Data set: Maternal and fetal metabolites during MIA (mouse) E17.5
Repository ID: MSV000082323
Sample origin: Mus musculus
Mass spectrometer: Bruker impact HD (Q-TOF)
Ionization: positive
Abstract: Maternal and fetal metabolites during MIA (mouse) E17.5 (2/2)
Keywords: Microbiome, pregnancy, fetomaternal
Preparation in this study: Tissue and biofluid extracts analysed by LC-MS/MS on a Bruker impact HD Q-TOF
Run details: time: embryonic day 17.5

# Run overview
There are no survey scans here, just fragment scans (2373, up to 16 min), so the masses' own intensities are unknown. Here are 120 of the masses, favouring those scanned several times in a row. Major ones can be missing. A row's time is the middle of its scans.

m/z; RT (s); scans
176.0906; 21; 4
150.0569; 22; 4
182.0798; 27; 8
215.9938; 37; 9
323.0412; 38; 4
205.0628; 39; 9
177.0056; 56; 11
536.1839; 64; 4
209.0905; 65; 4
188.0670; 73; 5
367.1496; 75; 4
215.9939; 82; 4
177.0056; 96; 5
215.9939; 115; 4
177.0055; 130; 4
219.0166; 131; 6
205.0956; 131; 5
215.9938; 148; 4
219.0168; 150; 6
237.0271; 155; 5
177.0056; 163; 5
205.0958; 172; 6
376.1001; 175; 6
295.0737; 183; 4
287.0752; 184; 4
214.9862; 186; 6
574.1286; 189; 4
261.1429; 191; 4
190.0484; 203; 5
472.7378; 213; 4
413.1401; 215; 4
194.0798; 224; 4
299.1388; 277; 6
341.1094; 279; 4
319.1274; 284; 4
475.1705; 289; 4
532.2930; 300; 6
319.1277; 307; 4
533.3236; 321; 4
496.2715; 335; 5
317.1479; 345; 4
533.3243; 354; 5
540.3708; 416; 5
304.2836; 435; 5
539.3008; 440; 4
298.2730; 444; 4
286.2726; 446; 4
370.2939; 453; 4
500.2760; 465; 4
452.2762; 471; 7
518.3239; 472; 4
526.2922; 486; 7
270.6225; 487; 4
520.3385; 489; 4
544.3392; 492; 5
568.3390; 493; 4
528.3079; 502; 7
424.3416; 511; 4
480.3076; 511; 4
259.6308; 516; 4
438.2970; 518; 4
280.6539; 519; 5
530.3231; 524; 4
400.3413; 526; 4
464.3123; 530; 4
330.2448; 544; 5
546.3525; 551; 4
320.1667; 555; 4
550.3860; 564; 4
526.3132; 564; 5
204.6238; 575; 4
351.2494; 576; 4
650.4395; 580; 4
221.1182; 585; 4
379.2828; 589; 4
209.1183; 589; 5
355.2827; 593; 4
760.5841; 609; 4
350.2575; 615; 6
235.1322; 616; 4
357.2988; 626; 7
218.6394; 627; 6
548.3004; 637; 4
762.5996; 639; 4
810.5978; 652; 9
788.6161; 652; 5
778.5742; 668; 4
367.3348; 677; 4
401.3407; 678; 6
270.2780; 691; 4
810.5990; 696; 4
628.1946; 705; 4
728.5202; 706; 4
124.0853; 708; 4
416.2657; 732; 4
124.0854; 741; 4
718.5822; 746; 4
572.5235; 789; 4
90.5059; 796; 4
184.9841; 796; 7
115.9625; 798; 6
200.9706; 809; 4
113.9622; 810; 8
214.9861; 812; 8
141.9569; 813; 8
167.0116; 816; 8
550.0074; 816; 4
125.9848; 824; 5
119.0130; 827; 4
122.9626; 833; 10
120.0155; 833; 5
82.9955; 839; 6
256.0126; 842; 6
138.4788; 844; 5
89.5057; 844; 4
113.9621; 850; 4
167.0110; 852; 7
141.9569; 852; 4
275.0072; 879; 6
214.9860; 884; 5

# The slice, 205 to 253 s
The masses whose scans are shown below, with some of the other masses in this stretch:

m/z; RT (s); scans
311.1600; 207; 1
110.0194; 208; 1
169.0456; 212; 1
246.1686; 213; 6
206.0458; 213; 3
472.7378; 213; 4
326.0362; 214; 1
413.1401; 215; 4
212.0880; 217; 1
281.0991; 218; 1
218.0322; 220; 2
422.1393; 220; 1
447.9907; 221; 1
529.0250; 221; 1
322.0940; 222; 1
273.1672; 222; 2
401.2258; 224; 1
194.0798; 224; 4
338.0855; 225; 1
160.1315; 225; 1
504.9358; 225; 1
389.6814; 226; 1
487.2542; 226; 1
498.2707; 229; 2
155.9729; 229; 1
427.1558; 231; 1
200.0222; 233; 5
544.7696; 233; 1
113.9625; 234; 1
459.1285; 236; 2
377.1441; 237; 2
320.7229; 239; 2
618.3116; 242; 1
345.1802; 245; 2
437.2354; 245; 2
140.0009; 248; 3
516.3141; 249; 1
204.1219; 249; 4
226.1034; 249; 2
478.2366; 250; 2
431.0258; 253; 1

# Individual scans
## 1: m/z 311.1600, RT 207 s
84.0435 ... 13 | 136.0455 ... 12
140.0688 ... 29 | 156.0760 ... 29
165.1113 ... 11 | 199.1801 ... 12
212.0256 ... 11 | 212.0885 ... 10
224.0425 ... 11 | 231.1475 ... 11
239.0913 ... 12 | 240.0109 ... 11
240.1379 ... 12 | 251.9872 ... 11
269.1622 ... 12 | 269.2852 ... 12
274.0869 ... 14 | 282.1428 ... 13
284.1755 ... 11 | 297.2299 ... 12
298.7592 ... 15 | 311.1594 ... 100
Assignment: Ion formula probably C15H23N2O5+. The call may need more than this one scan.

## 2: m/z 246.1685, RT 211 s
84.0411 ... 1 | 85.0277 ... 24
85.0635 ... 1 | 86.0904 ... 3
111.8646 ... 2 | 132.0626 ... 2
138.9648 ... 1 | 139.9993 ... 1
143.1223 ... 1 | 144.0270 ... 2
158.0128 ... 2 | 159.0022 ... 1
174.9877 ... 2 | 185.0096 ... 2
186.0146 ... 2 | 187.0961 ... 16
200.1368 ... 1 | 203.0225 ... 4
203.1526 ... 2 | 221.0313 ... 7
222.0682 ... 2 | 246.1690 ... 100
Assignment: Composition C12H24NO4+; not identified further. (p = 0.99).
Fragment ions: m/z 85.0277 C4H5O2+; m/z 85.0635 C5H9O+; m/z 187.0961 C9H15O4+; m/z 246.1690 precursor

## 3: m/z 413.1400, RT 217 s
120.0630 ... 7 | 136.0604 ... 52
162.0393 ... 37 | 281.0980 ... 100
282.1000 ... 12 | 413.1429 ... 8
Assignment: Putatively N6-Threonylcarbamoyladenosine (C15H20N6O8, [M+H]+): CC(O)C(NC(=O)Nc1ncnc2c1ncn2C1OC(CO)C(O)C1O)C(=O)O.
Fragment ions: m/z 281.0980 C10H13N6O4+; m/z 413.1429 precursor

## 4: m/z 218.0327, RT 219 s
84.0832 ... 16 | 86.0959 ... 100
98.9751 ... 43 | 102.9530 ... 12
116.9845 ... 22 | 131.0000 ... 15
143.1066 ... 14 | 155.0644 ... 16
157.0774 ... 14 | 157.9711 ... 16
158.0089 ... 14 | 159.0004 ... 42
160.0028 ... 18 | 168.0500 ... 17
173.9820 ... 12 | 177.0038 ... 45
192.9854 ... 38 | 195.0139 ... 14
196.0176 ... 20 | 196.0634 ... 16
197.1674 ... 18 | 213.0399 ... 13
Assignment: Unknown.

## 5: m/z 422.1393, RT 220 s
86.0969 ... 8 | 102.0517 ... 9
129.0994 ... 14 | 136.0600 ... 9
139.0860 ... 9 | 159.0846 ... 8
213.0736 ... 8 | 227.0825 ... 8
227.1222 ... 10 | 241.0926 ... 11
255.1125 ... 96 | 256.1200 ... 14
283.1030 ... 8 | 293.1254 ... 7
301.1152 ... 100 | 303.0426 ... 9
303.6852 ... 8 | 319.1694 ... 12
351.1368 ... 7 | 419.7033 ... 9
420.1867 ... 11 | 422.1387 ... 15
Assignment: Low-mass fragments fit 86.0969 C5H12N+.

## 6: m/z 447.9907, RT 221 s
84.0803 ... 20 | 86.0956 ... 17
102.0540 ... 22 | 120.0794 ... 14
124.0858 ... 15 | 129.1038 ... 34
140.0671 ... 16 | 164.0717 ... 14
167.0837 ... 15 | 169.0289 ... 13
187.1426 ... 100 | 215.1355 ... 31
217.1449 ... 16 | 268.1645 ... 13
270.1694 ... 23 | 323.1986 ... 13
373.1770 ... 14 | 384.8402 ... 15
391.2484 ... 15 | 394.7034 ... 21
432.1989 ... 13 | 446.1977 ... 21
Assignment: Low-mass fragments fit 120.0794 C8H10N+, 102.0540 C4H8NO2+, 86.0956 C5H12N+, 84.0803 C5H10N+. Often a marker: 86.0956 (leucine or isoleucine immonium), 84.0803 (lysine or pipecolate immonium); isomers are possible.

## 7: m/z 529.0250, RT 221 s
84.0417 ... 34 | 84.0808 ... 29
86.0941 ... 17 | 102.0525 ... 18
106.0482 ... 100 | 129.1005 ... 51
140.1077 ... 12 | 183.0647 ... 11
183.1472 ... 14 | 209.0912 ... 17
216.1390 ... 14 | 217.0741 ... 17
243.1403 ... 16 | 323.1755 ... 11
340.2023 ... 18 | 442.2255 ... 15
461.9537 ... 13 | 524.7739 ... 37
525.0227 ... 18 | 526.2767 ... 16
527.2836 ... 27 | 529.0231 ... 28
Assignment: Low-mass fragments fit 106.0482 C3H8NO3+, 84.0808 C5H10N+. Often a marker: 84.0808 (lysine or pipecolate immonium); isomers are possible.

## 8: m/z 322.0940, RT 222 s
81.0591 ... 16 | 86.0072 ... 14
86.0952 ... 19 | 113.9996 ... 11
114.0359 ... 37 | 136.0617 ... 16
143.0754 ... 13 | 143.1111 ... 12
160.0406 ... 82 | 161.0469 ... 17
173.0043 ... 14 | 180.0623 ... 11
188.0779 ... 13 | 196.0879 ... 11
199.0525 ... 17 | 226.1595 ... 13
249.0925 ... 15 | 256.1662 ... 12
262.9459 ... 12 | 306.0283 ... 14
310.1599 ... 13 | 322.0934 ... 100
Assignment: Mass differences fit C6H10O5 to 160.0406. Low-mass fragments fit 86.0952 C5H12N+. Often a marker: 86.0952 (leucine or isoleucine immonium); isomers are possible.

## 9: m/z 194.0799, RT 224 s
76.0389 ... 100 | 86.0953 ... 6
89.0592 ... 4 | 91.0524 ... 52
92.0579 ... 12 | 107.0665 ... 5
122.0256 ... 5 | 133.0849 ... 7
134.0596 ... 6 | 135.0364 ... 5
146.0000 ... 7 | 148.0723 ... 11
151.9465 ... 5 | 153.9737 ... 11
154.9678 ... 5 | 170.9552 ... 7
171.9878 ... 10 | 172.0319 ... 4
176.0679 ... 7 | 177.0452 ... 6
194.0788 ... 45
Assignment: Tentatively Phenylacetylglycine, O=C(O)CNC(=O)Cc1ccccc1 or a related isomer (C10H11NO3, [M+H]+). (p = 0.57).
Fragment ions: m/z 76.0389 C2H6NO2+; m/z 89.0592 C4H9O2+; m/z 91.0524 C7H7+; m/z 134.0596 C8H8NO+; m/z 176.0679 C10H10NO2+; m/z 194.0788 precursor
Chance of each structure for C10H11NO3 [M+H]+: Phenylacetylglycine, O=C(O)CNC(=O)Cc1ccccc1 0.42; not listed 0.58

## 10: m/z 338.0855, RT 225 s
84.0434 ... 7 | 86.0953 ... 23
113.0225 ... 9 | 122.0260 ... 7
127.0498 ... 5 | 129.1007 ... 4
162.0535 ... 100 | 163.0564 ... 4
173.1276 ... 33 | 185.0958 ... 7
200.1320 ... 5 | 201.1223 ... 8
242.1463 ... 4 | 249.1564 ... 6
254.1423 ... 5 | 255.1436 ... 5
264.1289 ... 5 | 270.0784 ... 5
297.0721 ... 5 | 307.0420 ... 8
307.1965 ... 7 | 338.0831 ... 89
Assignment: C15H16NO8+; most likely C15H15NO8 as [M+H]+. No structure assigned. (p = 0.74).
Fragment ions: m/z 84.0434 C4H6NO+; m/z 113.0225 C5H5O3+; m/z 162.0535 C9H8NO2+; m/z 185.0958 C13H13O+; m/z 307.0420 C14H11O8+; m/z 338.0831 precursor

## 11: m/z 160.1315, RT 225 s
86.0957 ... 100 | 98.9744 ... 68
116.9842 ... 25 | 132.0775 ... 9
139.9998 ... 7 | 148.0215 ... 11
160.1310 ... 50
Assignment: Composition C8H18NO2+; not identified further.

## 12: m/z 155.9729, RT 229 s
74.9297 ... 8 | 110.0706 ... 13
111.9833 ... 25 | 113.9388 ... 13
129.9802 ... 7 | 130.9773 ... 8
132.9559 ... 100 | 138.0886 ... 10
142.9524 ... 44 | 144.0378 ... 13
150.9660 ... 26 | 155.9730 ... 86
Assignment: Reads as inorganic or metal-containing ion. (p = 0.80)

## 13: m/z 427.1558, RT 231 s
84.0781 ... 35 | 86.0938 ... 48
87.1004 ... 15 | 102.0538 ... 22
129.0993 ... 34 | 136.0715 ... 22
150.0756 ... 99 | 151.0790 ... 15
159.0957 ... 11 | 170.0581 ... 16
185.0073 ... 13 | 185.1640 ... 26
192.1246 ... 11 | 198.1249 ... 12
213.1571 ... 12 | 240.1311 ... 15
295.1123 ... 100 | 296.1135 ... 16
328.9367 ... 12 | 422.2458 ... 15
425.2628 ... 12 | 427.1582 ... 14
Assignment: Ion formula probably C16H23N6O8+. (p = 0.56).
Fragment ions: m/z 102.0538 C4H8NO2+; m/z 136.0715 C3H10N3O3+; m/z 170.0581 C11H8NO+; m/z 185.0073 C7H5O6+; m/z 192.1246 C11H16N2O+•; m/z 295.1123 C11H15N6O4+; m/z 427.1582 precursor
Chance of each structure for C16H22N6O8 [M+H]+: CC(O)C(NC(=O)N(C)c1ncnc2c1ncn2C1OC(CO)C(O)C1O)C(=O)O 0.39; not listed 0.61

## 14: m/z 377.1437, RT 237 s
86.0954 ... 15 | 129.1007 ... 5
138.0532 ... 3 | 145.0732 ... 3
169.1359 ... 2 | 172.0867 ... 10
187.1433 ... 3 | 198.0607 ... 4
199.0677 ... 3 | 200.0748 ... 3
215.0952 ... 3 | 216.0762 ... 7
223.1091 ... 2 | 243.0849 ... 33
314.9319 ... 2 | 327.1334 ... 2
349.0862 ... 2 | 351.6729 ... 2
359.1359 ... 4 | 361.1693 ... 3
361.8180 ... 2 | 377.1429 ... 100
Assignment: Tentatively Riboflavin, Cc1cc2nc3c(=O)[nH]c(=O)nc-3n(CC(O)C(O)C(O)CO)c2cc1C (C17H20N4O6, [M+H]+). (p = 0.64). Class: Pteridines and derivatives.
Fragment ions: m/z 86.0954 C5H12N+; m/z 129.1007 C6H13N2O+; m/z 138.0532 C7H8NO2+; m/z 198.0607 C8H10N2O4+•; m/z 377.1429 precursor
Chance of each structure for C17H20N4O6 [M+H]+: Riboflavin, Cc1cc2nc3c(=O)[nH]c(=O)nc-3n(CC(O)C(O)C(O)CO)c2cc1C 0.64; Cc1cc2nc3[nH]c(=O)n(CC(O)C(O)C(O)CO)c(=O)c3nc2cc1C 0.10; Cc1cc2nc(-c3nnco3)c(=O)n(CC(O)C(O)C(O)CO)c2cc1C 0.08; Cc1cccc2c1nc1c(=O)n(C)c(=O)nc-1n2CC(O)C(O)C(O)CO 0.06; Cc1cc2nc3c(=O)[nH]c(=O)[nH]c3nc2cc1CCC(O)C(O)C(O)CO 0.05; not listed 0.07

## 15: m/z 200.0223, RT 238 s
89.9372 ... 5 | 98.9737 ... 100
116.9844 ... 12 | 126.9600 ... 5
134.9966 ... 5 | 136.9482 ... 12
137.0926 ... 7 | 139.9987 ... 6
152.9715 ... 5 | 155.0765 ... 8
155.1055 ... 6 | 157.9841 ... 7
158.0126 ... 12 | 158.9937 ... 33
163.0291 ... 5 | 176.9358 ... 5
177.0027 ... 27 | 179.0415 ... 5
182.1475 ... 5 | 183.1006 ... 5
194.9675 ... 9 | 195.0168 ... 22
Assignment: Probably not a sample metabolite as such: calcium adduct ion, CaC6H10NO4+. (p = 0.97)

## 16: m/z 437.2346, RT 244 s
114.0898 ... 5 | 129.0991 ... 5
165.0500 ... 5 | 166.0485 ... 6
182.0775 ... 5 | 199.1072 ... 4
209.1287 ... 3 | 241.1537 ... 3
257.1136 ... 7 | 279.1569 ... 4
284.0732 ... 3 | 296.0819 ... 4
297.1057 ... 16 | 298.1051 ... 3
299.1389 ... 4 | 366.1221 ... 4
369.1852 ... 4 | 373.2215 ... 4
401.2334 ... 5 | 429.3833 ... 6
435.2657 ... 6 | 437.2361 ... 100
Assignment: Unassigned.

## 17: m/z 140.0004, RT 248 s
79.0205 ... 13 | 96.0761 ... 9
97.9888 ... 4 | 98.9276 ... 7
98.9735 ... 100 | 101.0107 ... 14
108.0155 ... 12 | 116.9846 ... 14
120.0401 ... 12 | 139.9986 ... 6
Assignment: Ion formula probably C2H6NO4S+. The call may need more than this one scan. (p = 0.81).
Fragment ions: m/z 98.9735 H3O4S+; m/z 139.9986 precursor

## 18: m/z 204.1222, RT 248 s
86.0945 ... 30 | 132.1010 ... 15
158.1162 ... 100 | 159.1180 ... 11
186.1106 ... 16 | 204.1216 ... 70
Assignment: Ion formula probably C9H18NO4+. This scan alone may not settle the call. (p = 0.79).
Fragment ions: m/z 132.1010 C6H14NO2+; m/z 158.1162 C8H16NO2+; m/z 186.1106 C9H16NO3+; m/z 204.1216 precursor

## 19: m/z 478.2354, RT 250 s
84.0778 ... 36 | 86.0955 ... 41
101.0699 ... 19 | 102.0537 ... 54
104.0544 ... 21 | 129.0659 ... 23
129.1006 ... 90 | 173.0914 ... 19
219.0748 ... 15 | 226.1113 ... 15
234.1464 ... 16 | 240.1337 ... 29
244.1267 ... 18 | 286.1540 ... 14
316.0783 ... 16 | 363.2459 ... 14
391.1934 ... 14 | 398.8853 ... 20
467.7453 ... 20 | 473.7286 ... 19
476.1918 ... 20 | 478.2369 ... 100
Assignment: Low-mass fragments fit 102.0537 C4H8NO2+, 101.0699 C4H9N2O+, 86.0955 C5H12N+. Often a marker: 86.0955 (leucine or isoleucine immonium); isomers are possible.

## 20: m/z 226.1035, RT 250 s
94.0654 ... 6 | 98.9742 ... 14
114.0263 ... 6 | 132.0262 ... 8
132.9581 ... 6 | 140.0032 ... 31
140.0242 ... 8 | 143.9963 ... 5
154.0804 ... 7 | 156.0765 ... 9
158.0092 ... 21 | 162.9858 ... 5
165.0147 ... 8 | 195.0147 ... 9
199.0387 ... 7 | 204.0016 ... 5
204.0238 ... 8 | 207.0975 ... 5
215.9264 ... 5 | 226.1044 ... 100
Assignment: Composition C9H17NNaO4+; not identified further. This ion alone may not settle the call.

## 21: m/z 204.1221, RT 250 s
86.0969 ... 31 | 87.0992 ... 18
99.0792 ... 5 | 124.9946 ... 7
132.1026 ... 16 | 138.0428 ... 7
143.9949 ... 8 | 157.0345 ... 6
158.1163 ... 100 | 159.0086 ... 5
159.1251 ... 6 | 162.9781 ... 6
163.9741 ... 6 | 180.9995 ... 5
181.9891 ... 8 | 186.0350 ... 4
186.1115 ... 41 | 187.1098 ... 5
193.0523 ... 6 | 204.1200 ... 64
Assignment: Ion formula probably C9H18NO4+. This scan alone may not settle the call. (p = 0.79).
Fragment ions: m/z 86.0969 C5H12N+; m/z 99.0792 C6H11O+; m/z 158.1163 C8H16NO2+; m/z 186.1115 C9H16NO3+; m/z 204.1200 precursor

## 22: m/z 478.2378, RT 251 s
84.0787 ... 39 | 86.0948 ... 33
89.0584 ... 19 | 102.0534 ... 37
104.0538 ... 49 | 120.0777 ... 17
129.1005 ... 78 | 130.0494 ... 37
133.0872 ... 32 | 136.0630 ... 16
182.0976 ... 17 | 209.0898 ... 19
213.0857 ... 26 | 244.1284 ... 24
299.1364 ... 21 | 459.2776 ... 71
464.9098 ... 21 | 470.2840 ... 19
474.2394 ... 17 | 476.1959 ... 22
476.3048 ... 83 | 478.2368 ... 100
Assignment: Low-mass fragments fit 130.0494 C5H8NO3+, 102.0534 C4H8NO2+, 89.0584 C4H9O2+, 86.0948 C5H12N+. Often a marker: 89.0584 (polyethylene glycol unit), 86.0948 (leucine or isoleucine immonium); isomers are possible.

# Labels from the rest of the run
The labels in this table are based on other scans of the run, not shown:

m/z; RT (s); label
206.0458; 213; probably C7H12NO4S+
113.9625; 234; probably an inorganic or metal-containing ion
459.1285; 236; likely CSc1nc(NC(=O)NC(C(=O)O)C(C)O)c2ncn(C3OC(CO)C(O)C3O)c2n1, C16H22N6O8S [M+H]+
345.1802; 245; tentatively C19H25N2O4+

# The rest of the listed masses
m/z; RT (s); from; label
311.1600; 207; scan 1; tentatively C15H23N2O5+
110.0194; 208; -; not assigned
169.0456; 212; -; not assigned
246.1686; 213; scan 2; C12H24NO4+
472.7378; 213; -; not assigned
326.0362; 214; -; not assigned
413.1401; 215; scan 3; putatively N6-Threonylcarbamoyladenosine, C15H20N6O8 [M+H]+
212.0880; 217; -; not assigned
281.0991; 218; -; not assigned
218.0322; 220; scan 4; not assigned
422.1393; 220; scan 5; not assigned
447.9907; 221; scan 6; not assigned
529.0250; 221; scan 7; not assigned
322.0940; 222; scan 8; not assigned
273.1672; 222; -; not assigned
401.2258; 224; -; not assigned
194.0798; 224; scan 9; tentatively Phenylacetylglycine or an isomer, C10H11NO3 [M+H]+
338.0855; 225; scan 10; probably C15H15NO8 [M+H]+
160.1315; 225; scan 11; probably C8H18NO2+
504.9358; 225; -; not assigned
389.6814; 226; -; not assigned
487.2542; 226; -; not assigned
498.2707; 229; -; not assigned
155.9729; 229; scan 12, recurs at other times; probably an inorganic or metal-containing ion (perhaps background, or a peak's tail)
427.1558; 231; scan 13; tentatively C16H23N6O8+
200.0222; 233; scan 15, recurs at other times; probably a calcium adduct ion (perhaps background, or a peak's tail)
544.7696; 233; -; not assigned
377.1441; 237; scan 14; tentatively Riboflavin, C17H20N4O6 [M+H]+
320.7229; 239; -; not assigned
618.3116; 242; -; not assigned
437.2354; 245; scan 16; not assigned
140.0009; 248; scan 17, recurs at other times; tentatively C2H6NO4S+ (perhaps background, or a peak's tail)
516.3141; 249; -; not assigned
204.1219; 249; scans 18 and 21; tentatively C9H18NO4+
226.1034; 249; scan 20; probably C9H17NNaO4+
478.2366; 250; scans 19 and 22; not assigned
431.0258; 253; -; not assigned